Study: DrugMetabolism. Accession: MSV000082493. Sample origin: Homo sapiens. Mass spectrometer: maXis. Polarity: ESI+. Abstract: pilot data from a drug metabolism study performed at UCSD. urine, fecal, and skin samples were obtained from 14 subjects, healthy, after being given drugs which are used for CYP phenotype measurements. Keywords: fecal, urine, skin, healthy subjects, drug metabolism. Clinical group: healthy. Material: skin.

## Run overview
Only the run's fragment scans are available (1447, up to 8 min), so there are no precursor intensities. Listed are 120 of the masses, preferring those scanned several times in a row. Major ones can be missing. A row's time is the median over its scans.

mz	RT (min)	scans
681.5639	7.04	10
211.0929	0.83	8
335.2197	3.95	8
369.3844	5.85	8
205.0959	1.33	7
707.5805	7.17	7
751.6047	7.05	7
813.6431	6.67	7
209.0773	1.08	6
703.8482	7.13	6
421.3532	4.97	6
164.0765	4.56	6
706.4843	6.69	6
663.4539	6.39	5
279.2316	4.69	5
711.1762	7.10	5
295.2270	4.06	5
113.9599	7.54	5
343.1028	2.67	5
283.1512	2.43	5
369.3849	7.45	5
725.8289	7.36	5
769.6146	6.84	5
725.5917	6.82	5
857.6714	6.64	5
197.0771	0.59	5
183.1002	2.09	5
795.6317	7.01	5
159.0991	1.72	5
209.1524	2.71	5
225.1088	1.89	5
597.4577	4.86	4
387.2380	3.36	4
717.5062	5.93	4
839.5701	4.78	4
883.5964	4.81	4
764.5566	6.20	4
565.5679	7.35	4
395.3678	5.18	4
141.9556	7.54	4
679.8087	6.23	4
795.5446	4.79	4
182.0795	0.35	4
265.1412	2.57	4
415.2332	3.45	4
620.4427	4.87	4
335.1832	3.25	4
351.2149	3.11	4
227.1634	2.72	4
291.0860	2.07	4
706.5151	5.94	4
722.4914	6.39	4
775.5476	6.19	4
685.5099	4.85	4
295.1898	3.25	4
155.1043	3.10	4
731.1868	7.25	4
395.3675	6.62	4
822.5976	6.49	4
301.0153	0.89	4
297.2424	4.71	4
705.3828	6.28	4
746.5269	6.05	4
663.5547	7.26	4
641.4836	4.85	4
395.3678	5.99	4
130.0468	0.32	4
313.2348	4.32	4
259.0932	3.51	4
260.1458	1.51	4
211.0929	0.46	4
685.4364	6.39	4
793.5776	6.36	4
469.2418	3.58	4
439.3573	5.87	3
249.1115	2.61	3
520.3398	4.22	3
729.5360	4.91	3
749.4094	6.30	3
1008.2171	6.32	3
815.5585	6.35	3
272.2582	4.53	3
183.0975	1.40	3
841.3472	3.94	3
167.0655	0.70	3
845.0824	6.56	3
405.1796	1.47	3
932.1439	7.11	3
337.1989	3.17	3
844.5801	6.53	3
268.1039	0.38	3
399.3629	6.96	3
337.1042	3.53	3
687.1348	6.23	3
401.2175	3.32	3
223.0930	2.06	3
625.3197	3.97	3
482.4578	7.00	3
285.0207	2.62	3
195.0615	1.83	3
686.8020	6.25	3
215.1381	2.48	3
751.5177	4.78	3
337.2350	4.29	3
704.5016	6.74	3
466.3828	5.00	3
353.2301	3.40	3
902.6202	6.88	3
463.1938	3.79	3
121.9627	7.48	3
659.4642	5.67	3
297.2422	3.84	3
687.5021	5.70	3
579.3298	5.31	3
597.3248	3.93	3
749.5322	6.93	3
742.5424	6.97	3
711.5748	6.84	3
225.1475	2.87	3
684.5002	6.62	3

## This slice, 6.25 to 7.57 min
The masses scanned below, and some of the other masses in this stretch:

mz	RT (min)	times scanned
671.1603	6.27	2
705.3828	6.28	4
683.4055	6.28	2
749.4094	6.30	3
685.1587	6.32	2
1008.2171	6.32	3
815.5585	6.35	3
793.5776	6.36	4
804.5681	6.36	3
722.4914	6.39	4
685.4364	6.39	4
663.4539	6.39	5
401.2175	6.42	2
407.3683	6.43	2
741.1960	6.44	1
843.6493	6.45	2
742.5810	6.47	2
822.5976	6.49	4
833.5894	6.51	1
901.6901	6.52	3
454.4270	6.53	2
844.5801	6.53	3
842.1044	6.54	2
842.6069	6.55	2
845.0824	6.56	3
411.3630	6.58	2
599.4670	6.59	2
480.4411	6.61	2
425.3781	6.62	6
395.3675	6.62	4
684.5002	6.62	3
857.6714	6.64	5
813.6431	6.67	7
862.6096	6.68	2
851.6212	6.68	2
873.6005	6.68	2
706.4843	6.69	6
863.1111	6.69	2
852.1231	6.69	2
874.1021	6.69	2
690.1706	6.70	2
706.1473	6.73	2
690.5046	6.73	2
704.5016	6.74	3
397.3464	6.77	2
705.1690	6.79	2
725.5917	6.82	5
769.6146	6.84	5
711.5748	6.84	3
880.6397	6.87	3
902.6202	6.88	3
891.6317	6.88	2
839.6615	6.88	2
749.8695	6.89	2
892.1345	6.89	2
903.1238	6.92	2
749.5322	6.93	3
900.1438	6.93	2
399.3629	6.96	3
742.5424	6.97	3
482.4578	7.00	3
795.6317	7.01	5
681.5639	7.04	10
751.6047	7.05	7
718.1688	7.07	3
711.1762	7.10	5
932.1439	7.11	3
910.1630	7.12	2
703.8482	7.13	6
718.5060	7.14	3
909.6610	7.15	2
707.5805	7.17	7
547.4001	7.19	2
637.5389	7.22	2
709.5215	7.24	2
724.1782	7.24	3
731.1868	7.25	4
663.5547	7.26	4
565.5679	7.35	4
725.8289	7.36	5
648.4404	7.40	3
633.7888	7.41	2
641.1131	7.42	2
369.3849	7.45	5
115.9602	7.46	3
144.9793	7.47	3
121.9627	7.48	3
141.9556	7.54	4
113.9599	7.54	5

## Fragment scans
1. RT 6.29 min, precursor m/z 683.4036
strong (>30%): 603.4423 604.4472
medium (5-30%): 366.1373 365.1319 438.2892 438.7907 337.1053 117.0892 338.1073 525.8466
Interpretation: Ion formula probably C31H64NaO12S+. This scan alone may not settle the call.

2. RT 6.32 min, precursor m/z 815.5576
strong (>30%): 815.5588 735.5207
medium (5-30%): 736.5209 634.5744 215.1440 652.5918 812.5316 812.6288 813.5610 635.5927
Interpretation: Ion formula probably C46H81NaO8P+. This ion alone may not settle the call.

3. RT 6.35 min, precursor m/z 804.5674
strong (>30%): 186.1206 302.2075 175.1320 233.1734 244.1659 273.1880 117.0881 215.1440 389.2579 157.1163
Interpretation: Ion formula probably C45H79N3O7P+. This ion alone may not settle the call. Confidence 0.58.
Assigned peaks: 233.1734: C12H25O4+; 215.1440: C15H19O+; 175.1320: C9H19O3+

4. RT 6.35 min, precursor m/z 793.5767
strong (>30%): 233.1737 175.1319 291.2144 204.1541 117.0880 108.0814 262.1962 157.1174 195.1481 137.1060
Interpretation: Ion formula probably C46H82O8P+. This ion alone may not settle the call.

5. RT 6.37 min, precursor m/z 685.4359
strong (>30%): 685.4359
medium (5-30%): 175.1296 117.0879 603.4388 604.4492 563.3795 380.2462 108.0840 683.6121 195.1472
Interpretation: Composition C42H63NaO4P+; not identified further. This ion alone may not settle the call.

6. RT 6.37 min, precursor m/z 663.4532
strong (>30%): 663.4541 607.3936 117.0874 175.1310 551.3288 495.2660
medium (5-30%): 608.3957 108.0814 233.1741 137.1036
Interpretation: Composition C42H64O4P+; not identified further. This scan alone may not settle the call.

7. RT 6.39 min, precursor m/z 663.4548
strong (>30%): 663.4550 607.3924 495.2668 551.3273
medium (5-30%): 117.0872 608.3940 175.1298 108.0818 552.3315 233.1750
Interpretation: Tentative: Tris(2,4-di-tert-butylphenyl)phosphate (C42H63O4P, [M+H]+), CC(C)(C)c1ccc(OP(=O)(Oc2ccc(C(C)(C)C)cc2C(C)(C)C)Oc2ccc(C(C)(C)C)cc2C(C)(C)C)c(C(C)(C)C)c1, or a close isomer.
Assigned peaks: 663.4550: precursor; 607.3924: C38H56O4P+; 551.3273: C34H48O4P+; 495.2668: C30H40O4P+

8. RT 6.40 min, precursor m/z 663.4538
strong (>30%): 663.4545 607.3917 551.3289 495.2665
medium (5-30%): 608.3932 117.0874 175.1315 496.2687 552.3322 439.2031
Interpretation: Formula C42H63O4P, ion [M+H]+. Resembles Tris(2,4-di-tert-butylphenyl)phosphate (CC(C)(C)c1ccc(OP(=O)(Oc2ccc(C(C)(C)C)cc2C(C)(C)C)Oc2ccc(C(C)(C)C)cc2C(C)(C)C)c(C(C)(C)C)c1) but not peak for peak; possibly an isomer.
Assigned peaks: 663.4545: precursor; 607.3917: C38H56O4P+; 551.3289: C34H48O4P+; 495.2665: C30H40O4P+; 439.2031: C26H32O4P+

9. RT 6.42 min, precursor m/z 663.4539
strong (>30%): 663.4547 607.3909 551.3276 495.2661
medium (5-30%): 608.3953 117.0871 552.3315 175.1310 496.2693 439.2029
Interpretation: [M+H]+ of C42H63O4P. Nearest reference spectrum Tris(2,4-di-tert-butylphenyl)phosphate, CC(C)(C)c1ccc(OP(=O)(Oc2ccc(C(C)(C)C)cc2C(C)(C)C)Oc2ccc(C(C)(C)C)cc2C(C)(C)C)c(C(C)(C)C)c1; the fit is partial, so an isomer is as likely.
Assigned peaks: 663.4547: precursor; 607.3909: C38H56O4P+; 551.3276: C34H48O4P+; 495.2661: C30H40O4P+; 439.2029: C26H32O4P+

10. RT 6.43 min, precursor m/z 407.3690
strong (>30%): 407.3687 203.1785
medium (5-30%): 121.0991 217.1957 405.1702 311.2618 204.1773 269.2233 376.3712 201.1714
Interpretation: Composition C30H47+; not identified further. This scan alone may not settle the call. Confidence 0.97.
Assigned peaks: 407.3687: precursor; 269.2233: C20H29+; 217.1957: C16H25+; 203.1785: C15H23+; 121.0991: C9H13+

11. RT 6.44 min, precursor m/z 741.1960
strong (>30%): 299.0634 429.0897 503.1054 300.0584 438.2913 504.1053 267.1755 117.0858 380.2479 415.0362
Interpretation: Likely siloxane background ion. This scan alone may not settle the call. Confidence 0.93.

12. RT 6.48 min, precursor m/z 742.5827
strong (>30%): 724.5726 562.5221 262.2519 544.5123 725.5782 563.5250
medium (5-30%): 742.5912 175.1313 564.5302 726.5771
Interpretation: Likely formula C42H79NO9 ([M+H]+, ion C42H80NO9+). Confidence 0.94.
Assigned peaks: 724.5726: C42H78NO8+; 564.5302: C36H70NO3+; 562.5221: C36H68NO3+; 262.2519: C18H32N+; 175.1313: C9H19O3+

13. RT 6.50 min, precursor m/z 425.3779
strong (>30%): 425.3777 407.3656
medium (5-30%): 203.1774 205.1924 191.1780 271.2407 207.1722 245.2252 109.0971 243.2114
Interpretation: Composition C30H49O+; not identified further. Confidence 1.00.
Chance of each structure: Protopanaxadiol, CC(C)=CCCC(C)(O)C1CCC2(C)C1C(O)CC1C3(C)CCC(O)C(C)(C)C3CCC12C as [M+H-2H2O]+, p=0.17; CC1(C)CCC2(C)CCC3(C)C(=CC=C4C5(C)CCC(O)C(C)(C)C5CCC43C)C2C1 as [M+H]+, p=0.12; CC1CCC2(C)CCC3(C)C(=CC=C4C5(C)CC(O)CC(C)(C)C5CCC43C)C2C1C as [M+H]+, p=0.07; something else, p=0.64
Assigned peaks: 425.3777: precursor; 407.3656: C30H47+; 271.2407: C20H31+; 245.2252: C18H29+; 243.2114: C18H27+; 207.1722: C14H23O+; 205.1924: C15H25+; 203.1774: C15H23+; 191.1780: C14H23+

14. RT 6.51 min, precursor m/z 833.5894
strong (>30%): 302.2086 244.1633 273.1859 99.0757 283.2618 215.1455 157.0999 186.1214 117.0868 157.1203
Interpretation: Tentatively the lipid PC 40:7 (C48H82NO8P, [M+H]+). The selected precursor is its M+1 isotope peak. Confidence 0.58.

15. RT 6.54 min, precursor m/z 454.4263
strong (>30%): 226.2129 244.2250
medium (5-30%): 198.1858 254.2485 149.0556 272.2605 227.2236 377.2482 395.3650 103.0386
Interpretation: Ion formula probably C28H56NO3+. Much of the strong signal is not assigned to this ion.

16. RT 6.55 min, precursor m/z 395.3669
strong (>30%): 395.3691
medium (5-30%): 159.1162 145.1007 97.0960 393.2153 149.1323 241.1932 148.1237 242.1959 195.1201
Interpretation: Ion formula probably C29H47+. This scan alone may not settle the call.

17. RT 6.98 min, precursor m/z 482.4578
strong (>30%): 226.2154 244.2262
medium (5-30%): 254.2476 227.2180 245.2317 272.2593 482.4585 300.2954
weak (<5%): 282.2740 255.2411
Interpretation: Likely formula C30H59NO3 ([M+H]+, ion C30H60NO3+). Confidence 0.97.
Chance of each structure for C30H59NO3 [M+H]+: CCCCCCCCCCCCCCCC(=O)OCCNC(=O)CCCCCCCCCCC (in silico), p=0.16; something else, p=0.84
Assigned peaks: 482.4585: precursor; 272.2593: C16H34NO2+; 254.2476: C16H32NO+; 244.2262: C14H30NO2+; 226.2154: C14H28NO+

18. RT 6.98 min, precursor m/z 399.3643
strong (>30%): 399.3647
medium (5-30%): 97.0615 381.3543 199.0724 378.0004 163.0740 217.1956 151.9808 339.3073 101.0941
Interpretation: Ion formula probably C28H47O+. This scan alone may not settle the call.

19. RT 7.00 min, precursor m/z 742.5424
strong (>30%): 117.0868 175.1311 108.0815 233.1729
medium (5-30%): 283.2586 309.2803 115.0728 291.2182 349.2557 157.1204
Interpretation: Small ions: 108.0815 C7H10N+.

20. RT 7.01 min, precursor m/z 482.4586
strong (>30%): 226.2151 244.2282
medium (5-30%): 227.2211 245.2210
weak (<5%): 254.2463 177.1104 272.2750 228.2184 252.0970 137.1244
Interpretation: Ion formula probably C30H60NO3+. Confidence 0.58.
Chance of each structure for C30H59NO3 [M+H]+: CCCCCCCCCCCCCCCC(=O)OCCNC(=O)CCCCCCCCCCC (in silico), p=0.14; something else, p=0.86
Assigned peaks: 254.2463: C16H32NO+; 244.2282: C14H30NO2+; 226.2151: C14H28NO+

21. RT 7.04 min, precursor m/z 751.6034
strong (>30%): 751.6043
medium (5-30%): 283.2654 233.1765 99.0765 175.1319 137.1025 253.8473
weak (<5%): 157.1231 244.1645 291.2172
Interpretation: Small ions: 157.1231 C9H17O2+.

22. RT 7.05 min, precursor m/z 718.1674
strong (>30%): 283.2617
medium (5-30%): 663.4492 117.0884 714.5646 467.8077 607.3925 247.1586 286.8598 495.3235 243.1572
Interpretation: Unknown.

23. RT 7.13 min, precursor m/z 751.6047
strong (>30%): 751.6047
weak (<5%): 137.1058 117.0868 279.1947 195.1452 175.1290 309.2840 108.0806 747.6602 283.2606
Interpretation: Small ions: 108.0806 C7H10N+.

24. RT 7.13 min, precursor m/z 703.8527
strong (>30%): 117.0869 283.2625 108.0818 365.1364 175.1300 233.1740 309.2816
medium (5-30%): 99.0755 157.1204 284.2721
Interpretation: Small ions: 108.0818 C7H10N+.

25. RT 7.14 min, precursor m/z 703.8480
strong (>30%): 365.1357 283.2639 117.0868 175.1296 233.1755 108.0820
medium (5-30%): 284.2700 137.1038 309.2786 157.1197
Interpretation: Small ions: 108.0820 C7H10N+.

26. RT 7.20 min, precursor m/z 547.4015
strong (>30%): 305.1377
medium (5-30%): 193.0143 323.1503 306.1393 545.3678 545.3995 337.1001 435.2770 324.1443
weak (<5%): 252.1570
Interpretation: Likely formula C33H54O6 ([M+H]+, ion C33H55O6+). This scan alone may not settle the call. Confidence 0.89.
Chance of each structure for C33H54O6 [M+H]+: Tris(2-ethylhexyl)trimellitate, CCCCC(CC)COC(=O)c1ccc(C(=O)OCC(CC)CCCC)c(C(=O)OCC(CC)CCCC)c1, p=0.38; trioctyl benzene-1,2,4-tricarboxylate, CCCCCCCCOC(=O)c1ccc(C(=O)OCCCCCCCC)c(C(=O)OCCCCCCCC)c1, p=0.19; CCCCCC(C)COC(=O)c1ccc(C(=O)OCCC(C)CCCC)c(C(=O)OCCCCC(C)CC)c1, p=0.04; something else, p=0.39
Assigned peaks: 323.1503: C17H23O6+; 305.1377: C17H21O5+; 193.0143: C9H5O5+

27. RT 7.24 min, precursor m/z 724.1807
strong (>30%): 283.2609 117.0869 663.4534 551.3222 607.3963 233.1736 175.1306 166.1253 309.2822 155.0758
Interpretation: Not annotated.

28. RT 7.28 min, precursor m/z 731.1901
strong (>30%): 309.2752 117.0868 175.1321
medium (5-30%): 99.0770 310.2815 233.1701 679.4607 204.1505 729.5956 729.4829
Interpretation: No annotation.

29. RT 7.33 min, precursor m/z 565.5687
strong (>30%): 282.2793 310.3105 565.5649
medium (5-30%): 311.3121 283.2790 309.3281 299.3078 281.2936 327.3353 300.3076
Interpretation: Likely N-[2-(hexadecanoylamino)ethyl]octadecanamide, CCCCCCCCCCCCCCCCCC(=O)NCCNC(=O)CCCCCCCCCCCCCCC or a close isomer (C36H72N2O2, [M+H]+). Confidence 0.74. Likely class: Fatty Acyls. This scan alone may not settle the call.
Assigned peaks: 565.5649: precursor; 327.3353: C20H43N2O+; 310.3105: C20H40NO+; 309.3281: C20H41N2+; 282.2793: C18H36NO+; 281.2936: C18H37N2+

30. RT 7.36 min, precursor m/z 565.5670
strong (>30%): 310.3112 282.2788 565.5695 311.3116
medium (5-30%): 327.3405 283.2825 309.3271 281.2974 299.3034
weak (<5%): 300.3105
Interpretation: Likely N-[2-(hexadecanoylamino)ethyl]octadecanamide, CCCCCCCCCCCCCCCCCC(=O)NCCNC(=O)CCCCCCCCCCCCCCC or a close isomer (C36H72N2O2, [M+H]+). Confidence 0.72.
Assigned peaks: 565.5695: precursor; 310.3112: C20H40NO+; 309.3271: C20H41N2+; 299.3034: C18H39N2O+; 282.2788: C18H36NO+

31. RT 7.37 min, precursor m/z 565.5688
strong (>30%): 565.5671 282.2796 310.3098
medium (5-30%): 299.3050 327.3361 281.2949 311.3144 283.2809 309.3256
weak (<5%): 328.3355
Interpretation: Likely N-[2-(hexadecanoylamino)ethyl]octadecanamide, CCCCCCCCCCCCCCCCCC(=O)NCCNC(=O)CCCCCCCCCCCCCCC or a close isomer (C36H72N2O2, [M+H]+). Confidence 0.73. Likely class: Fatty Acyls.
Assigned peaks: 565.5671: precursor; 327.3361: C20H43N2O+; 310.3098: C20H40NO+; 309.3256: C20H41N2+; 299.3050: C18H39N2O+; 282.2796: C18H36NO+; 281.2949: C18H37N2+

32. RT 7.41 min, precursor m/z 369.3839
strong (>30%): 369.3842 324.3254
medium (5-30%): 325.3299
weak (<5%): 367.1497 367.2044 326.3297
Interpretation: Likely formula C23H48N2O ([M+H]+, ion C23H49N2O+). Confidence 0.96.
Chance of each structure for C23H48N2O [M+H]+: Stearamidopropyl dimethylamine, CCCCCCCCCCCCCCCCCC(=O)NCCCN(C)C, p=0.54; something else, p=0.46
Assigned peaks: 369.3842: precursor; 324.3254: C21H42NO+

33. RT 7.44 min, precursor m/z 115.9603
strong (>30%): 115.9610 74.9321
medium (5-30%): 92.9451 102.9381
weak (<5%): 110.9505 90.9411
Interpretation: Likely inorganic or metal-containing ion. Confidence 0.80.

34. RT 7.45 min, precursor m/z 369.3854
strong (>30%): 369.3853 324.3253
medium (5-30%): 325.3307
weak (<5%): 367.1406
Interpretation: Likely formula C23H48N2O ([M+H]+, ion C23H49N2O+). Confidence 0.99. Likely class: Fatty Acyls.
Chance of each structure for C23H48N2O [M+H]+: Stearamidopropyl dimethylamine, CCCCCCCCCCCCCCCCCC(=O)NCCCN(C)C, p=0.56; something else, p=0.44
Assigned peaks: 369.3853: precursor; 324.3253: C21H42NO+

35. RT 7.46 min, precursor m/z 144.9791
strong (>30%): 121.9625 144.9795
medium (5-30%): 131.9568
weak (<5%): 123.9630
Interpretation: Likely inorganic or metal-containing ion. Confidence 0.80.

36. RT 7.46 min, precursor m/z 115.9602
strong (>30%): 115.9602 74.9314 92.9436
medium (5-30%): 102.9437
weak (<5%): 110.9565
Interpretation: Likely inorganic or metal-containing ion. Confidence 0.80.

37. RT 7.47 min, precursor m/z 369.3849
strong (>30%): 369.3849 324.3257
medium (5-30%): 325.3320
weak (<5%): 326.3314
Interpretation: Likely formula C23H48N2O ([M+H]+, ion C23H49N2O+). Confidence 0.99. Likely class: Fatty Acyls.
Chance of each structure for C23H48N2O [M+H]+: Stearamidopropyl dimethylamine, CCCCCCCCCCCCCCCCCC(=O)NCCCN(C)C, p=0.56; something else, p=0.44
Assigned peaks: 369.3849: precursor; 324.3257: C21H42NO+

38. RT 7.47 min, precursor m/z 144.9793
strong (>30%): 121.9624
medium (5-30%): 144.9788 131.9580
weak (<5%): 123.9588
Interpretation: Likely inorganic or metal-containing ion. This scan alone may not settle the call. Confidence 0.70.

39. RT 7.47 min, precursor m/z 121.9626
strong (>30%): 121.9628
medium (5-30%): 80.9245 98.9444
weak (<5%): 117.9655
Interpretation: Likely inorganic or metal-containing ion. This scan alone may not settle the call. Confidence 0.78.

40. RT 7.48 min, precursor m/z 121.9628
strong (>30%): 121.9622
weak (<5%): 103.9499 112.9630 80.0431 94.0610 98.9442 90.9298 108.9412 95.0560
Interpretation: Likely inorganic or metal-containing ion. This scan alone may not settle the call. Confidence 0.74.

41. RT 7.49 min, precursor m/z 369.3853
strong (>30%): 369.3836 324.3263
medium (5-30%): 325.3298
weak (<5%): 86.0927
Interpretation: Likely Stearamidopropyl dimethylamine, CCCCCCCCCCCCCCCCCC(=O)NCCCN(C)C or a close isomer (C23H48N2O, [M+H]+). Confidence 0.76. Likely class: Fatty Acyls. This scan alone may not settle the call.
Assigned peaks: 369.3836: precursor; 324.3263: C21H42NO+

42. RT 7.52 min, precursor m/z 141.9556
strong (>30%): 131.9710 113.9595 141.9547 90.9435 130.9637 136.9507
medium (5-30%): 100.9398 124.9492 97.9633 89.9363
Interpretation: Likely inorganic or metal-containing ion. Confidence 0.80.

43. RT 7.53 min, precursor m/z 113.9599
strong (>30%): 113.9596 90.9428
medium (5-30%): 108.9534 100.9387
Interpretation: Likely inorganic or metal-containing ion. Confidence 0.80.

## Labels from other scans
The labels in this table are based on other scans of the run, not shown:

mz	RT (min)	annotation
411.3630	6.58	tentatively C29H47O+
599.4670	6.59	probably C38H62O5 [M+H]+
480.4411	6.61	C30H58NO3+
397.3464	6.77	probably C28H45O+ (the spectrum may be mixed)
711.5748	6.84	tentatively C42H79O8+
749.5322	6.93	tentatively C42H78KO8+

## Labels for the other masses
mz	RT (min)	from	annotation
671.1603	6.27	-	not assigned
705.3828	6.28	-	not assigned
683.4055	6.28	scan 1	tentatively C31H64NaO12S+
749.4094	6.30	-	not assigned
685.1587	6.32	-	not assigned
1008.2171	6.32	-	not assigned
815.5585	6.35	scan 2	tentatively C46H81NaO8P+
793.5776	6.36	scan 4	tentatively C46H82O8P+
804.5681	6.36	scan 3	tentatively C45H79N3O7P+
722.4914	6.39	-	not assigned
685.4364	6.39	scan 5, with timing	probably [M+Na]+ of the molecule that gives 663.4539 (tentatively Tris(2,4-di-tert-butylphenyl)phosphate or an isomer), usually a lab contaminant
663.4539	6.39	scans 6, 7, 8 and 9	tentatively Tris(2,4-di-tert-butylphenyl)phosphate or an isomer, C42H63O4P [M+H]+, usually a lab contaminant
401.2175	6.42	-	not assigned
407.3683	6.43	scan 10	probably C30H47+
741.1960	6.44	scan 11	probably a siloxane background ion
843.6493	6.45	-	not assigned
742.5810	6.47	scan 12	probably C42H79NO9 [M+H]+
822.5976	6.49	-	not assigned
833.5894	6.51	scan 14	perhaps an isotope peak of C48H83NO8P+
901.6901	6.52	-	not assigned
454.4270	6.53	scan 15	tentatively C28H56NO3+ (the spectrum may be mixed)
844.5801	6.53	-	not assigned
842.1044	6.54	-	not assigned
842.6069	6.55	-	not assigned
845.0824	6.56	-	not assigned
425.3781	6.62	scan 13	C30H49O+
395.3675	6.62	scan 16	tentatively C29H47+
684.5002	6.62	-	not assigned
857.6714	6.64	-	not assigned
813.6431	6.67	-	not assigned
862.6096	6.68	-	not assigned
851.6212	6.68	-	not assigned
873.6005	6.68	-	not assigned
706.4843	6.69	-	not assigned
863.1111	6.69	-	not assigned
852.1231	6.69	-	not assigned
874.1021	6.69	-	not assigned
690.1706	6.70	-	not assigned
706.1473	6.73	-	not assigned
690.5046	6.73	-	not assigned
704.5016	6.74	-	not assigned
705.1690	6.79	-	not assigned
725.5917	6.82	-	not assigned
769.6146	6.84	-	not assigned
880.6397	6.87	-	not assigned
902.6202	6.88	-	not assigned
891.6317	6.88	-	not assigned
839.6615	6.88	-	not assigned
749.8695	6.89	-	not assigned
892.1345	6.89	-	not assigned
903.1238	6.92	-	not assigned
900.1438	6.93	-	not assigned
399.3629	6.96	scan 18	tentatively C28H47O+
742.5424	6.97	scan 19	not assigned
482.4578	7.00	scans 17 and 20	probably C30H59NO3 [M+H]+
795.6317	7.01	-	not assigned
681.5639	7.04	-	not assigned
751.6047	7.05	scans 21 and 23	not assigned
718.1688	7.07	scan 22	not assigned
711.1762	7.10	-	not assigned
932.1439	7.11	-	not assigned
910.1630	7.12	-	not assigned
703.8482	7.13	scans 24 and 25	not assigned
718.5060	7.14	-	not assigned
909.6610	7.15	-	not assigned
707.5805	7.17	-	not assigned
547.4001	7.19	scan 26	probably C33H54O6 [M+H]+
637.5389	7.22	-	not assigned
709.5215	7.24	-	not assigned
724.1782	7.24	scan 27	not assigned
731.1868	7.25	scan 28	not assigned
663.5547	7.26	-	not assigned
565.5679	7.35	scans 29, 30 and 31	likely N-[2-(hexadecanoylamino)ethyl]octadecanamide or an isomer, C36H72N2O2 [M+H]+, usually a lab contaminant
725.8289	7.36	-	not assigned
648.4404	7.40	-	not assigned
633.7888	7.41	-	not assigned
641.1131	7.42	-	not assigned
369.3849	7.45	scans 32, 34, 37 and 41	likely Stearamidopropyl dimethylamine or an isomer, C23H48N2O [M+H]+, usually a lab contaminant
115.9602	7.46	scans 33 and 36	probably an inorganic or metal-containing ion
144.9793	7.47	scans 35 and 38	probably an inorganic or metal-containing ion
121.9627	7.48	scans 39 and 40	probably an inorganic or metal-containing ion
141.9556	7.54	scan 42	probably an inorganic or metal-containing ion
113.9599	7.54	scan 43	probably an inorganic or metal-containing ion

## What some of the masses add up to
- At 6.39 min, 2 masses probably come from one molecule, tentatively Tris(2,4-di-tert-butylphenyl)phosphate or an isomer (C42H63O4P), usually a lab contaminant: 663.4539 [M+H]+ and 685.4364 [M+Na]+.